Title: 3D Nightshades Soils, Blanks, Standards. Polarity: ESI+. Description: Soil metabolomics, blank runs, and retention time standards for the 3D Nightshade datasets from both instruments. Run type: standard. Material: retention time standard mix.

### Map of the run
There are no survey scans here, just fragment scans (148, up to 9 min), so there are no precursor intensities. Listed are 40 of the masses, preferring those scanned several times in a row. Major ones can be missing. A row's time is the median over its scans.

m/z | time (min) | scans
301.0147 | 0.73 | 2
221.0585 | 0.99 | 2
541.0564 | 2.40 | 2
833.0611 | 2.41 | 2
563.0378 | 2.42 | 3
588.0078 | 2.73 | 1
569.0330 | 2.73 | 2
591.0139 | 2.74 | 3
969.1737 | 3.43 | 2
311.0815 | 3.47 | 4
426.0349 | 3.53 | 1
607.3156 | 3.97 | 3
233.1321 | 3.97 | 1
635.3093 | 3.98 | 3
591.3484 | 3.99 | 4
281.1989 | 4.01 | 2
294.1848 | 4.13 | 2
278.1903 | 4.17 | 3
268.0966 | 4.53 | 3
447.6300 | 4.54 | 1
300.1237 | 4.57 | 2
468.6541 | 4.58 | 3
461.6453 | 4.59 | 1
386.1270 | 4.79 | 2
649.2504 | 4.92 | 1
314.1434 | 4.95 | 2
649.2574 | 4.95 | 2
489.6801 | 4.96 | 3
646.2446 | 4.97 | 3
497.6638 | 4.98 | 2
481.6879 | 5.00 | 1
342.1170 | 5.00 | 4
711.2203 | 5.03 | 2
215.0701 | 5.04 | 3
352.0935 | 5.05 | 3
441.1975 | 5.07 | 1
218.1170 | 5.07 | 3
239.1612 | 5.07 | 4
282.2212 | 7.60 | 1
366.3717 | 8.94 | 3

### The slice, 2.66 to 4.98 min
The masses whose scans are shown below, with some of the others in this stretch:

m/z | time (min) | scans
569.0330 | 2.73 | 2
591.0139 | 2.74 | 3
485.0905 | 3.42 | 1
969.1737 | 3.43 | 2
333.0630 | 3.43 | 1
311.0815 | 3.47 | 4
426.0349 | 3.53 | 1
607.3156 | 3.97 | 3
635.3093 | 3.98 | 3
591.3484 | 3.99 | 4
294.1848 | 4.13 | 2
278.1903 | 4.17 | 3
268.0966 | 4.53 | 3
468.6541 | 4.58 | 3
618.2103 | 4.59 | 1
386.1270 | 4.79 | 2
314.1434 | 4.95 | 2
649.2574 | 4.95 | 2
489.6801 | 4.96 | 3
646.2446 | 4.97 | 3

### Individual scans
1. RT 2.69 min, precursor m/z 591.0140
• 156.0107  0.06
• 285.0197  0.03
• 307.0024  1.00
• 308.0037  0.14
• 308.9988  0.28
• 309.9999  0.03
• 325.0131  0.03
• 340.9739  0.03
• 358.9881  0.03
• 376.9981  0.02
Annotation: Ion formula C20H18Cl2N8NaO4S2+; adduct and structure open.

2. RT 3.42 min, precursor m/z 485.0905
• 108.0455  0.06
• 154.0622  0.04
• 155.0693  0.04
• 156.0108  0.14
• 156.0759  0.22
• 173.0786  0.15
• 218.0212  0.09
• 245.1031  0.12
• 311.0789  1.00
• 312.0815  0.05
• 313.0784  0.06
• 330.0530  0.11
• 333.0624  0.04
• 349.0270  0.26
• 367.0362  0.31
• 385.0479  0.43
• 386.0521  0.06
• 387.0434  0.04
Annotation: Formula candidates: C14H22N4O13P+, score 0.17.

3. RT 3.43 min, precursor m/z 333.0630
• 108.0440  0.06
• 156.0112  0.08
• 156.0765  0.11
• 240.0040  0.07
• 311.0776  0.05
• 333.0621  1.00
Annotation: Tentative composition C12H14N4NaO4S+. Estimated probability 0.90.
Peak formulas, by exact mass: 108.0440 = C6H6NO+; 156.0112 = C6H6NO2S+; 333.0621 = precursor

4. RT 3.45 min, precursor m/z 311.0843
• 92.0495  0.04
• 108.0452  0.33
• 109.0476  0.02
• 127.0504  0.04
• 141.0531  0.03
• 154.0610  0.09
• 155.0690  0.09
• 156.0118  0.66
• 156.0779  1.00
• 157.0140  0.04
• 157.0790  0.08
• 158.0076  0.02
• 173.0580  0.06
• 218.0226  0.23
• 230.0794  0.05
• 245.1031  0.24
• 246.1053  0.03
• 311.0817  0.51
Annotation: [M+H]+ of C12H14N4O4S, probably Sulfadimethoxine, COc1cc(NS(=O)(=O)c2ccc(N)cc2)nc(OC)n1. Estimated probability 0.79. Likely class: Benzene and substituted derivatives.
Structure candidates for C12H14N4O4S [M+H]+, most likely first: Sulfadimethoxine, COc1cc(NS(=O)(=O)c2ccc(N)cc2)nc(OC)n1, p=0.79; sulphamoprine, COc1cc(OC)nc(NS(=O)(=O)c2ccc(N)cc2)n1, p=0.09; Sulfadoxine, COc1ncnc(NS(=O)(=O)c2ccc(N)cc2)c1OC, p=0.05; something else, p=0.07
Peak formulas, by exact mass: 92.0495 = C6H6N+ (*c1ccc(N)cc1); 108.0452 = C6H6NO+; 154.0610 = C6H8N3O2+ (*Nc1cc(OC)nc(OC)n1); 155.0690 = C8H11O3+; 156.0118 = C6H6NO2S+ (*S(=O)(=O)c1ccc(N)cc1); 218.0226 = C6H8N3O4S+ (*S(=O)(=O)Nc1cc(OC)nc(OC)n1); 245.1031 = C12H13N4O2+ (H2O2S lost); 311.0817 = precursor

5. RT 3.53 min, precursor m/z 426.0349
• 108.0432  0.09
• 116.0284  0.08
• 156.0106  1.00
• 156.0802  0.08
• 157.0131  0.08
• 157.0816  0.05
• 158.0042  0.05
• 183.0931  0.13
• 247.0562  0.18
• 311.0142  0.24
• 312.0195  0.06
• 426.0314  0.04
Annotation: Likely formula C15H15N5O4S3 ([M+H]+, ion C15H16N5O4S3+). Estimated probability 0.86.
Structure candidates for C15H15N5O4S3 [M+H]+, most likely first: Cc1nnc(NS(=O)(=O)c2ccc(NS(=O)(=O)c3ccc(N)cc3)cc2)s1 (in silico), p=0.23; something else, p=0.77
Peak formulas, by exact mass: 108.0432 = C6H6NO+; 116.0284 = C3H6N3S+; 156.0106 = C6H6NO2S+; 156.0802 = C11H10N+; 311.0142 = C12H11N2O4S2+; 426.0314 = precursor

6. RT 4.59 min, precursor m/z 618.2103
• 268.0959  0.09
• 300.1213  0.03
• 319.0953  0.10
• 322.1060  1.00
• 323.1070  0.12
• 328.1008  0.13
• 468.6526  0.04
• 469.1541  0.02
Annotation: Formula candidates: C37H32NO8+, score 0.09.

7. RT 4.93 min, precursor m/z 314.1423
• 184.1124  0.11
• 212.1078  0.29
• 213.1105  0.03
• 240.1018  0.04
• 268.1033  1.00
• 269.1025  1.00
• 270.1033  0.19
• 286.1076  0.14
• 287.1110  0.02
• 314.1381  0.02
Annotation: Probably not a sample metabolite as such: calcium adduct ion, CaC17H24NO2+. Estimated probability 0.59.

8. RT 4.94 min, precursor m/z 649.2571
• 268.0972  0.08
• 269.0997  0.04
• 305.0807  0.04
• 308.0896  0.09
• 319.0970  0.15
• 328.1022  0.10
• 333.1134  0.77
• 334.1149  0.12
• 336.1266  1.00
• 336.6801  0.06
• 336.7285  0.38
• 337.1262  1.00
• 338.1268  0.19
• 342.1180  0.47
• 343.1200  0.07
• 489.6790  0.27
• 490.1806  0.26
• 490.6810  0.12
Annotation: Tentative composition C36H38N2NaO8+. A better scan would help confirm this. Estimated probability 0.90.
Peak formulas, by exact mass: 268.0972 = C16H14NO3+; 333.1134 = C21H17O4+

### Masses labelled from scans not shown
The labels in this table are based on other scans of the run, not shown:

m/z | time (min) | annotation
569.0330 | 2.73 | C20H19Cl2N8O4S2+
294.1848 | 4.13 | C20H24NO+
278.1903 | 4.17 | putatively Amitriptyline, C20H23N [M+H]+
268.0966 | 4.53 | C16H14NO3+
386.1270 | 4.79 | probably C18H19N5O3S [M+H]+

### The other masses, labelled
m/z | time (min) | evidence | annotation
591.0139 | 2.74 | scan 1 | probably C20H18Cl2N8NaO4S2+
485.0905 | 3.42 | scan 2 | unlabelled
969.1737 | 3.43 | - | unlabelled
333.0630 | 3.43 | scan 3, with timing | probably [M+Na]+ of the molecule that gives 311.0815 (likely Sulfadimethoxine), often an added standard
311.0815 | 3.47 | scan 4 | likely Sulfadimethoxine, C12H14N4O4S [M+H]+, often an added standard
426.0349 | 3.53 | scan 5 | probably C15H15N5O4S3 [M+H]+
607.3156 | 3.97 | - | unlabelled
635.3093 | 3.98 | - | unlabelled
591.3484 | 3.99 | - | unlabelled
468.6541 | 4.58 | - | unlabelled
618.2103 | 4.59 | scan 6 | unlabelled
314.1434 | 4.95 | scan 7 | probably a calcium adduct ion
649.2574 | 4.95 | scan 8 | tentatively C36H38N2NaO8+
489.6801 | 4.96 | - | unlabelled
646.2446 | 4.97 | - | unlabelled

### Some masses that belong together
- At 3.47 min, 2 masses probably come from one molecule, likely Sulfadimethoxine (C12H14N4O4S), often an added standard: 311.0815 [M+H]+ and 333.0630 [M+Na]+.